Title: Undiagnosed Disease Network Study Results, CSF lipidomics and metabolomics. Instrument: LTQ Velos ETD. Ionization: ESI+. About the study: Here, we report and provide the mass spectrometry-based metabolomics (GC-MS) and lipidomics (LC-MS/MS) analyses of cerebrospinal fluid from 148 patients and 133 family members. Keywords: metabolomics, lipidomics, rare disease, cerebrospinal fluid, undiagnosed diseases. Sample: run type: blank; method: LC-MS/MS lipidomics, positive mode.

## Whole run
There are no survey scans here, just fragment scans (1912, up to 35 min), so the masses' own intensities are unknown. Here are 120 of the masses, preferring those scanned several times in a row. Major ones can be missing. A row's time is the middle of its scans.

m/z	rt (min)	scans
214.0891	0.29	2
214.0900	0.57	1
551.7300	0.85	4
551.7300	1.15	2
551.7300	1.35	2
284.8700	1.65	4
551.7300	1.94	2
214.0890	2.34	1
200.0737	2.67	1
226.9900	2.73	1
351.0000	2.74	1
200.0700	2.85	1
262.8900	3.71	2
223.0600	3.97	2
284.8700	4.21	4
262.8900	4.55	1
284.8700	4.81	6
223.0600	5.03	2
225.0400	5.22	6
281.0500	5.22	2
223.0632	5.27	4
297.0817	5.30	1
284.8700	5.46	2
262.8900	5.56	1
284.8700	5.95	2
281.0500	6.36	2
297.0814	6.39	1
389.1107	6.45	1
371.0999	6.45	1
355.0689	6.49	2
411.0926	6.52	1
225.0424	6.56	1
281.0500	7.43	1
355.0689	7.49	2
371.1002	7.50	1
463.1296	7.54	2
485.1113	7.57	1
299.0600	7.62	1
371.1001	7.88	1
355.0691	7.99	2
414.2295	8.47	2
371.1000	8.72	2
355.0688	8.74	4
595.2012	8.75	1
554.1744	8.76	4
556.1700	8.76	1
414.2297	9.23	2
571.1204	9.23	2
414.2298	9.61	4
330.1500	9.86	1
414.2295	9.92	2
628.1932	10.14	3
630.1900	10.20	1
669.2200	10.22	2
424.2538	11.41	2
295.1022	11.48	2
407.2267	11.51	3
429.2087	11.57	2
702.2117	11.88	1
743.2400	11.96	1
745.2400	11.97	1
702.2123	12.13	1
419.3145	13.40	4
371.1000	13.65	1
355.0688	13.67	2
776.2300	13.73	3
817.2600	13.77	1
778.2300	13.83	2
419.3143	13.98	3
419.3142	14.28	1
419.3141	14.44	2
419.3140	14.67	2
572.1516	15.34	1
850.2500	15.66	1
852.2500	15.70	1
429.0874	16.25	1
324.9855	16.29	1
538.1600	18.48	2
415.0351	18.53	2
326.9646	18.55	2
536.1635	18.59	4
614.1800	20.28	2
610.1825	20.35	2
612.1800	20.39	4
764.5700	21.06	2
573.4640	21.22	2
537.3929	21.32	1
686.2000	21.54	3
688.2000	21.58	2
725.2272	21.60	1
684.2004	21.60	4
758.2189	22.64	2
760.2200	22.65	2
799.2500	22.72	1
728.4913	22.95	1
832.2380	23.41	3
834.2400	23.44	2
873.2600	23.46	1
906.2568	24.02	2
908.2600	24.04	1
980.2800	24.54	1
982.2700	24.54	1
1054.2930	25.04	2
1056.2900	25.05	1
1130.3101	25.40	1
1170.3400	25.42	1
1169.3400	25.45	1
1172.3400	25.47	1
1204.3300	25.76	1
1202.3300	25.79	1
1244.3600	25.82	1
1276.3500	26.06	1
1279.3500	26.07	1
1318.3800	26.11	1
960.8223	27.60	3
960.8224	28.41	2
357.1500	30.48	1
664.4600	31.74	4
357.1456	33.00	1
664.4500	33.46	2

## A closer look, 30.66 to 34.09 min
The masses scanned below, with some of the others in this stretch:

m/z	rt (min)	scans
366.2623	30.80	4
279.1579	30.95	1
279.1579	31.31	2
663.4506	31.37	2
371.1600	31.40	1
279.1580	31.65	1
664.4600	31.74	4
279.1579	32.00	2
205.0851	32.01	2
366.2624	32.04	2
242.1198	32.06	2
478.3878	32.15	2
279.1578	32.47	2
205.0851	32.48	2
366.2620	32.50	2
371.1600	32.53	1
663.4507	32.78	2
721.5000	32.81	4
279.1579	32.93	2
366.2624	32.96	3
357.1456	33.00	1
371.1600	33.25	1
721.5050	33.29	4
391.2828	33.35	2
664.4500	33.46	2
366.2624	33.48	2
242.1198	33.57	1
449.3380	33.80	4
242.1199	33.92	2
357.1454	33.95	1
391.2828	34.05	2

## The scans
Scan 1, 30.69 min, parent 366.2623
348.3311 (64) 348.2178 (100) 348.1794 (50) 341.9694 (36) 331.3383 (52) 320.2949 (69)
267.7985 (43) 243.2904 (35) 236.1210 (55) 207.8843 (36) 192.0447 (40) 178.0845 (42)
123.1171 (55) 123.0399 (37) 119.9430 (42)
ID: Tentative composition C21H36NO4+. This scan alone may not settle the call.

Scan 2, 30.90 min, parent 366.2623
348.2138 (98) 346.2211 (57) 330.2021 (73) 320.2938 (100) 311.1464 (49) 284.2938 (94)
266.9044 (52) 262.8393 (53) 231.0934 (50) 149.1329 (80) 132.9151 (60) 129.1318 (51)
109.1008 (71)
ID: Tentative composition C21H36NO4+. This scan alone may not settle the call.

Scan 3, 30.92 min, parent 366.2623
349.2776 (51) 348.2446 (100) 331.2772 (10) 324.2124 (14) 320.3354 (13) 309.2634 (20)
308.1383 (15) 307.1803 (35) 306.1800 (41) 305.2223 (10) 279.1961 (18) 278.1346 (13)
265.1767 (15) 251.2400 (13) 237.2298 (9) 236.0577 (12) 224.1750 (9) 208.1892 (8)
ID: Tentative composition C21H36NO4+. This scan alone may not settle the call. Much of the strong signal is not assigned to this ion.

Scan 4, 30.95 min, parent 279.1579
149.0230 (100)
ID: Ion C16H23O4+, likely [M+H]+ of C16H22O4; structure open. Likely class: Benzene and substituted derivatives.
Peak assignments: 149.0230: C8H5O3+ (loss of C8H18O)
Ranked candidates for C16H22O4 [M+H]+: Dibutyl phthalate, CCCCOC(=O)c1ccccc1C(=O)OCCCC, p=0.21 | Diisobutyl phthalate, CC(C)COC(=O)c1ccccc1C(=O)OCC(C)C, p=0.05 | Octyl hydrogen phthalate, CCCCCCCCOC(=O)c1ccccc1C(=O)O, p=0.04 | not listed, p=0.70

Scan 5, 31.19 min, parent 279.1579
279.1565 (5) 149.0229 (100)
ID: Ion C16H23O4+, likely [M+H]+ of C16H22O4; structure open. Likely class: Benzene and substituted derivatives.
Peak assignments: 149.0229: C8H5O3+ (loss of C8H18O) | 279.1565: precursor
Ranked candidates for C16H22O4 [M+H]+: Diisobutyl phthalate, CC(C)COC(=O)c1ccccc1C(=O)OCC(C)C, p=0.19 | Dibutyl phthalate, CCCCOC(=O)c1ccccc1C(=O)OCCCC, p=0.04 | Octyl hydrogen phthalate, CCCCCCCCOC(=O)c1ccccc1C(=O)O, p=0.04 | not listed, p=0.73

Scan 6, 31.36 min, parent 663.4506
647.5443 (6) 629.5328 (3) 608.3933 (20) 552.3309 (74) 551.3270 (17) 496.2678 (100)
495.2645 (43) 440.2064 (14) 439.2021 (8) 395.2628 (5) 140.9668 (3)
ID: The ion is C42H64O4P+.

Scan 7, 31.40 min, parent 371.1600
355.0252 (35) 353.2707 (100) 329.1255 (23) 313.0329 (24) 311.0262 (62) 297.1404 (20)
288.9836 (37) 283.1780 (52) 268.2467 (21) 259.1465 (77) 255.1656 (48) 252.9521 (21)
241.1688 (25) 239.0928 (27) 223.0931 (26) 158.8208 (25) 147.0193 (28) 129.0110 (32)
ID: No confident formula. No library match.

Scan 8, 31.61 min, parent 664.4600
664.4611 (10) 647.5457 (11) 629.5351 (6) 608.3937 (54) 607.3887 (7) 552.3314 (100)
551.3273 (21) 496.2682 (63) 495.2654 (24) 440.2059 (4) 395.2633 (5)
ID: Formula candidates: C41H62NO6+, score 0.15. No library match.

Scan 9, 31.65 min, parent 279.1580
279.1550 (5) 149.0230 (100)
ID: Ion C16H23O4+, likely [M+H]+ of C16H22O4; structure open. Likely class: Benzene and substituted derivatives.
Peak assignments: 149.0230: C8H5O3+ (loss of C8H18O)
Ranked candidates for C16H22O4 [M+H]+: Dibutyl phthalate, CCCCOC(=O)c1ccccc1C(=O)OCCCC, p=0.34 | Diisobutyl phthalate, CC(C)COC(=O)c1ccccc1C(=O)OCC(C)C, p=0.03 | Octyl hydrogen phthalate, CCCCCCCCOC(=O)c1ccccc1C(=O)O, p=0.03 | not listed, p=0.60

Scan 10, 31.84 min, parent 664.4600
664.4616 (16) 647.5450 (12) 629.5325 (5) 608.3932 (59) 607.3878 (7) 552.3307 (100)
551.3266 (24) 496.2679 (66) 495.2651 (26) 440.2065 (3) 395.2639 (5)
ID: Formula candidates: C41H62NO6+, score 0.09. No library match.

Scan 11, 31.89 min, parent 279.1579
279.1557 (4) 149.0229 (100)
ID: Ion C16H23O4+, likely [M+H]+ of C16H22O4; structure open. Likely class: Benzene and substituted derivatives.
Peak assignments: 149.0229: C8H5O3+ (loss of C8H18O)
Ranked candidates for C16H22O4 [M+H]+: Dibutyl phthalate, CCCCOC(=O)c1ccccc1C(=O)OCCCC, p=0.34 | Diisobutyl phthalate, CC(C)COC(=O)c1ccccc1C(=O)OCC(C)C, p=0.04 | Octyl hydrogen phthalate, CCCCCCCCOC(=O)c1ccccc1C(=O)O, p=0.04 | not listed, p=0.58

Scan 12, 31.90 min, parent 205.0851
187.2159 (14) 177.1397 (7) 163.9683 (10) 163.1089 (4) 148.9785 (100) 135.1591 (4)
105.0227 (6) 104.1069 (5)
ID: Tentative composition C12H13O3+. This scan alone may not settle the call. Much of the strong signal is not assigned to this ion.

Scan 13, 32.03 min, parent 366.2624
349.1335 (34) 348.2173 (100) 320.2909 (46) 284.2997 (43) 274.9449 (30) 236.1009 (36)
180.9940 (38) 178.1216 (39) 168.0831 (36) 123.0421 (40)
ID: Tentative composition C21H36NO4+. This scan alone may not settle the call.

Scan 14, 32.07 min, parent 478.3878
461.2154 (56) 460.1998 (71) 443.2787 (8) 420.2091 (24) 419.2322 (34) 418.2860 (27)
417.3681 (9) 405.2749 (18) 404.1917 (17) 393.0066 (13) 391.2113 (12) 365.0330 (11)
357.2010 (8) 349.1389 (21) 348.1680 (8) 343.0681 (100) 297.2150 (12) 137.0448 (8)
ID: Tentative composition C29H52NO4+. This scan alone may not settle the call. Much of the strong signal is not assigned to this ion.

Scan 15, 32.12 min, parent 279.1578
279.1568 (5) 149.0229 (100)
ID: Ion C16H23O4+, likely [M+H]+ of C16H22O4; structure open. Likely class: Benzene and substituted derivatives.
Peak assignments: 149.0229: C8H5O3+ (loss of C8H18O) | 279.1568: precursor

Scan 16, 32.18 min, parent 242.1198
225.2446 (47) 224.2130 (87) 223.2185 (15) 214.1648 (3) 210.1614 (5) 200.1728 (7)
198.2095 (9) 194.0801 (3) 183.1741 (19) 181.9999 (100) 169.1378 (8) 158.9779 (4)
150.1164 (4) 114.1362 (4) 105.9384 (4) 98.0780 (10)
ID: Tentative composition C12H20NO2S+. This scan alone may not settle the call. Much of the strong signal is not assigned to this ion.

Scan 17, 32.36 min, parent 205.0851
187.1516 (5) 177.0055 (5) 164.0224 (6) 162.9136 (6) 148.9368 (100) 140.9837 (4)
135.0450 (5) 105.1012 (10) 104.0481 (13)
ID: Tentative composition C12H13O3+. This scan alone may not settle the call. Much of the strong signal is not assigned to this ion.

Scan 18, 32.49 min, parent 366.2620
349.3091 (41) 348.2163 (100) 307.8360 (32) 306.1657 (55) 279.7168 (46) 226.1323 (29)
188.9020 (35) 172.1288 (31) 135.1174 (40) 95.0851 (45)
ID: Tentative composition C21H36NO4+. This scan alone may not settle the call.

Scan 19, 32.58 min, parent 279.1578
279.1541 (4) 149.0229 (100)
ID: The ion is C16H23O4+. Likely class: Benzene and substituted derivatives. This scan alone may not settle the call.
Peak assignments: 149.0229: C8H5O3+ (loss of C8H18O)
Ranked candidates for C16H22O4 [M+H]+: Dibutyl phthalate, CCCCOC(=O)c1ccccc1C(=O)OCCCC, p=0.22 | Diisobutyl phthalate, CC(C)COC(=O)c1ccccc1C(=O)OCC(C)C, p=0.05 | Octyl hydrogen phthalate, CCCCCCCCOC(=O)c1ccccc1C(=O)O, p=0.04 | not listed, p=0.69

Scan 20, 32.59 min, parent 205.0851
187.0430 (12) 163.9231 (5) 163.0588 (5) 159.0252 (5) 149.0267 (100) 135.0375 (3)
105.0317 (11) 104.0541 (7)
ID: Tentative composition C12H13O3+. This scan alone may not settle the call. Much of the strong signal is not assigned to this ion.

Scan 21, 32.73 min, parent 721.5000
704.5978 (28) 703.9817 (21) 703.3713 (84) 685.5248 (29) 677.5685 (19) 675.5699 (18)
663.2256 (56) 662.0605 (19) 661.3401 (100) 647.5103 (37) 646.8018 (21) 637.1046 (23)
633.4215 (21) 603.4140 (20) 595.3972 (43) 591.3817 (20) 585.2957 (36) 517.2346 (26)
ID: Losses from the precursor: HCl to 685.5248. No confident formula. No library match.

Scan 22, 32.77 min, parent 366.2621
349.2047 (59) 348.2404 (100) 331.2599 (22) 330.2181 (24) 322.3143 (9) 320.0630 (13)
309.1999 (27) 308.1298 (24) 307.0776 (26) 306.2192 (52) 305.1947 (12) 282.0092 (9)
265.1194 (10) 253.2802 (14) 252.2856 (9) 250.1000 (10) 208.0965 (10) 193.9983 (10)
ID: Tentative composition C21H36NO4+. This scan alone may not settle the call. Much of the strong signal is not assigned to this ion.

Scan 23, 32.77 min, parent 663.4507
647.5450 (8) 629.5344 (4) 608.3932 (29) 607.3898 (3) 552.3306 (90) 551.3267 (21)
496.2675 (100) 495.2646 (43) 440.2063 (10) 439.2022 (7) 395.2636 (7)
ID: The ion is C42H64O4P+. Much of the strong signal is not assigned to this ion.

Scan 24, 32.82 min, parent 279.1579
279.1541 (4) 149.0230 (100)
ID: Ion C16H23O4+, likely [M+H]+ of C16H22O4; structure open. Likely class: Benzene and substituted derivatives.
Peak assignments: 149.0230: C8H5O3+ (loss of C8H18O)

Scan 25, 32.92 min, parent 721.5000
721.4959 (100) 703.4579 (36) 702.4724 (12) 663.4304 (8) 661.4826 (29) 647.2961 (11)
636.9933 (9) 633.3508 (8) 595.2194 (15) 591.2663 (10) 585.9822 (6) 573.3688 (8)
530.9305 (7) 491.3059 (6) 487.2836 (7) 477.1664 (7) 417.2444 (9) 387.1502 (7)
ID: Losses from the precursor: C2H4O2 to 661.4826. No confident formula. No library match.

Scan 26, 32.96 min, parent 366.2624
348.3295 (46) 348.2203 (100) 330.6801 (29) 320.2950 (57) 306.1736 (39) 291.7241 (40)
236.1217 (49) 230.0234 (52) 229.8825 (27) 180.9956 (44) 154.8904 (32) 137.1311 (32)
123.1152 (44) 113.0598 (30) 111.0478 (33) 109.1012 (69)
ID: Tentative composition C21H36NO4+. This scan alone may not settle the call.

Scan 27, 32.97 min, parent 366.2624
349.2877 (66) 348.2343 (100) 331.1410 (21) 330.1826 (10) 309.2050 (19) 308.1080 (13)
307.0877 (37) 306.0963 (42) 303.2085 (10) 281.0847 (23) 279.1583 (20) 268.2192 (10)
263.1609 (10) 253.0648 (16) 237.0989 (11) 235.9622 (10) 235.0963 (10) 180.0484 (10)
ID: Tentative composition C21H36NO4+. This scan alone may not settle the call. Much of the strong signal is not assigned to this ion.

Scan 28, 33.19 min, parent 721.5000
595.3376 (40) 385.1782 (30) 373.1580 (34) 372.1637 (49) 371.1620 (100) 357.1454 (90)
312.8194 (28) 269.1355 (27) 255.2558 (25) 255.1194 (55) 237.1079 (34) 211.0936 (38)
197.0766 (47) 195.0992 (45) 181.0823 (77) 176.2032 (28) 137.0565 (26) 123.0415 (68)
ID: Formula candidates: C40H69N2O9+, score 0.23. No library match.

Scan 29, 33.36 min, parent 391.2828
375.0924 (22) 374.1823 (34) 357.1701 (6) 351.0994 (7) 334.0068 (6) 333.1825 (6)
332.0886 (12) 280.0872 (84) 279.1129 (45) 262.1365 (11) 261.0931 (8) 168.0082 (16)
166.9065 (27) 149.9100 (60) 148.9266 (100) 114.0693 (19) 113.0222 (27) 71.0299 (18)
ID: Tentative composition C24H39O4+. This scan alone may not settle the call. Much of the strong signal is not assigned to this ion.

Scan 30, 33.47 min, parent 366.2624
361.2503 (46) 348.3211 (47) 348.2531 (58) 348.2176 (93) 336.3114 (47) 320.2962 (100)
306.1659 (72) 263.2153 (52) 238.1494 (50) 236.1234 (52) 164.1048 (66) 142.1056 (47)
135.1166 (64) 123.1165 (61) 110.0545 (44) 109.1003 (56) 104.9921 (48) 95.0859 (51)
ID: Tentative composition C21H36NO4+. This scan alone may not settle the call.

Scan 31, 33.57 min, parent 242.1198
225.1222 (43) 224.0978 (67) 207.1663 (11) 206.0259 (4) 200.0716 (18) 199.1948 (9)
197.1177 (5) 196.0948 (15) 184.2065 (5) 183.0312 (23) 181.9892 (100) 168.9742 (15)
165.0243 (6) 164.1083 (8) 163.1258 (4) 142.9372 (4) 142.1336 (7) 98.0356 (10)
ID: Losses from the precursor: C3H6 to 200.0716. By mass alone: 164.1083 C10H14NO+. No confident formula. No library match.

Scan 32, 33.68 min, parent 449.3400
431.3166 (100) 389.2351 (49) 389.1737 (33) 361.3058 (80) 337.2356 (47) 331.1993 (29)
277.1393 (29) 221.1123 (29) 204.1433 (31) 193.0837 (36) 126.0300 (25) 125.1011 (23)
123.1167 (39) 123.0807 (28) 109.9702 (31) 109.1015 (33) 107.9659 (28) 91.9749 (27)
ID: By mass alone: 123.1167 C9H15+, 109.1015 C8H13+. No confident formula. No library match.

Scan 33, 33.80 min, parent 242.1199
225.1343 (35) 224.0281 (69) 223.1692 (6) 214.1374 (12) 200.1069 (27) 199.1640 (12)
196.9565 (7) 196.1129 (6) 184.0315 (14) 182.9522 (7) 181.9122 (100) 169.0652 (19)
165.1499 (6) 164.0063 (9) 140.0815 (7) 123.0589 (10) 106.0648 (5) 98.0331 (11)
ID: Tentative composition C12H20NO2S+. This scan alone may not settle the call. Much of the strong signal is not assigned to this ion.

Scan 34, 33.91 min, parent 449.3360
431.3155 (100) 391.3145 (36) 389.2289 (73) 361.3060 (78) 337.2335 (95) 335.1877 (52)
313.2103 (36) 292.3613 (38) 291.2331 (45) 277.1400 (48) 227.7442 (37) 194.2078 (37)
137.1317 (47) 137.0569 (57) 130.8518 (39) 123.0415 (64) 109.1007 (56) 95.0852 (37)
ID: Tentative composition C26H45N2O4+. This scan alone may not settle the call.

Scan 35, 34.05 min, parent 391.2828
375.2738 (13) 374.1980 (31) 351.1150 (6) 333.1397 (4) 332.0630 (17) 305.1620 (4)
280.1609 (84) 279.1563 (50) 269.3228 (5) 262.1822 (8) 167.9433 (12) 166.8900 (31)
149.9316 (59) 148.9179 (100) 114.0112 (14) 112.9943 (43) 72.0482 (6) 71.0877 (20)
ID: Tentative composition C24H39O4+. This scan alone may not settle the call. Much of the strong signal is not assigned to this ion.

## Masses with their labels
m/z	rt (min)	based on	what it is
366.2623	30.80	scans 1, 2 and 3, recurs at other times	tentatively C21H36NO4+ (perhaps background, or a peak's tail)
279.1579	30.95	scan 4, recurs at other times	probably C16H22O4 [M+H]+ (perhaps background, or a peak's tail)
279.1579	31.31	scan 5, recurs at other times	probably C16H22O4 [M+H]+ (perhaps background, or a peak's tail)
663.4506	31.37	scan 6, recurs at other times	probably C42H64O4P+ (perhaps background, or a peak's tail)
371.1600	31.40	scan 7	unknown
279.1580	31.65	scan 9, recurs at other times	probably C16H22O4 [M+H]+ (perhaps background, or a peak's tail)
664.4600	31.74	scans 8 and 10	unknown
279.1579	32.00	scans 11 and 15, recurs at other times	probably C16H22O4 [M+H]+ (perhaps background, or a peak's tail)
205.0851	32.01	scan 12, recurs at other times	tentatively C12H13O3+ (the spectrum may be mixed) (perhaps background, or a peak's tail)
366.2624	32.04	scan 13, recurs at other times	tentatively C21H36NO4+ (perhaps background, or a peak's tail)
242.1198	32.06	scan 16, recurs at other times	tentatively C12H20NO2S+ (the spectrum may be mixed) (perhaps background, or a peak's tail)
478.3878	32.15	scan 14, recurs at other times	tentatively C29H52NO4+ (the spectrum may be mixed) (perhaps background, or a peak's tail)
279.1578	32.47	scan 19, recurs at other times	probably C16H23O4+ (perhaps background, or a peak's tail)
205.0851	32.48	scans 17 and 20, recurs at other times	tentatively C12H13O3+ (the spectrum may be mixed) (perhaps background, or a peak's tail)
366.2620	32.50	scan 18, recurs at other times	tentatively C21H36NO4+ (perhaps background, or a peak's tail)
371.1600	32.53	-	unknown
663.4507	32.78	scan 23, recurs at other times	probably C42H64O4P+ (the spectrum may be mixed) (perhaps background, or a peak's tail)
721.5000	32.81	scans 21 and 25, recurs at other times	unknown (perhaps background, or a peak's tail)
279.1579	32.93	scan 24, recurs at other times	probably C16H22O4 [M+H]+ (perhaps background, or a peak's tail)
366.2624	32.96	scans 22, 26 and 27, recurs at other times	tentatively C21H36NO4+ (the spectrum may be mixed) (perhaps background, or a peak's tail)
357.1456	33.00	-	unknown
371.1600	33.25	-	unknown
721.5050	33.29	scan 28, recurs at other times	unknown (perhaps background, or a peak's tail)
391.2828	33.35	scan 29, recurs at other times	tentatively C24H39O4+ (the spectrum may be mixed) (perhaps background, or a peak's tail)
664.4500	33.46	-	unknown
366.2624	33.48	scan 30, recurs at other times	tentatively C21H36NO4+ (perhaps background, or a peak's tail)
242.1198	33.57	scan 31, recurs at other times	unknown (perhaps background, or a peak's tail)
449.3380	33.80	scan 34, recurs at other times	tentatively C26H45N2O4+ (perhaps background, or a peak's tail)
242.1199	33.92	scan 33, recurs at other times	tentatively C12H20NO2S+ (the spectrum may be mixed) (perhaps background, or a peak's tail)
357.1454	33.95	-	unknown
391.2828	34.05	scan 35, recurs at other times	tentatively C24H39O4+ (the spectrum may be mixed) (perhaps background, or a peak's tail)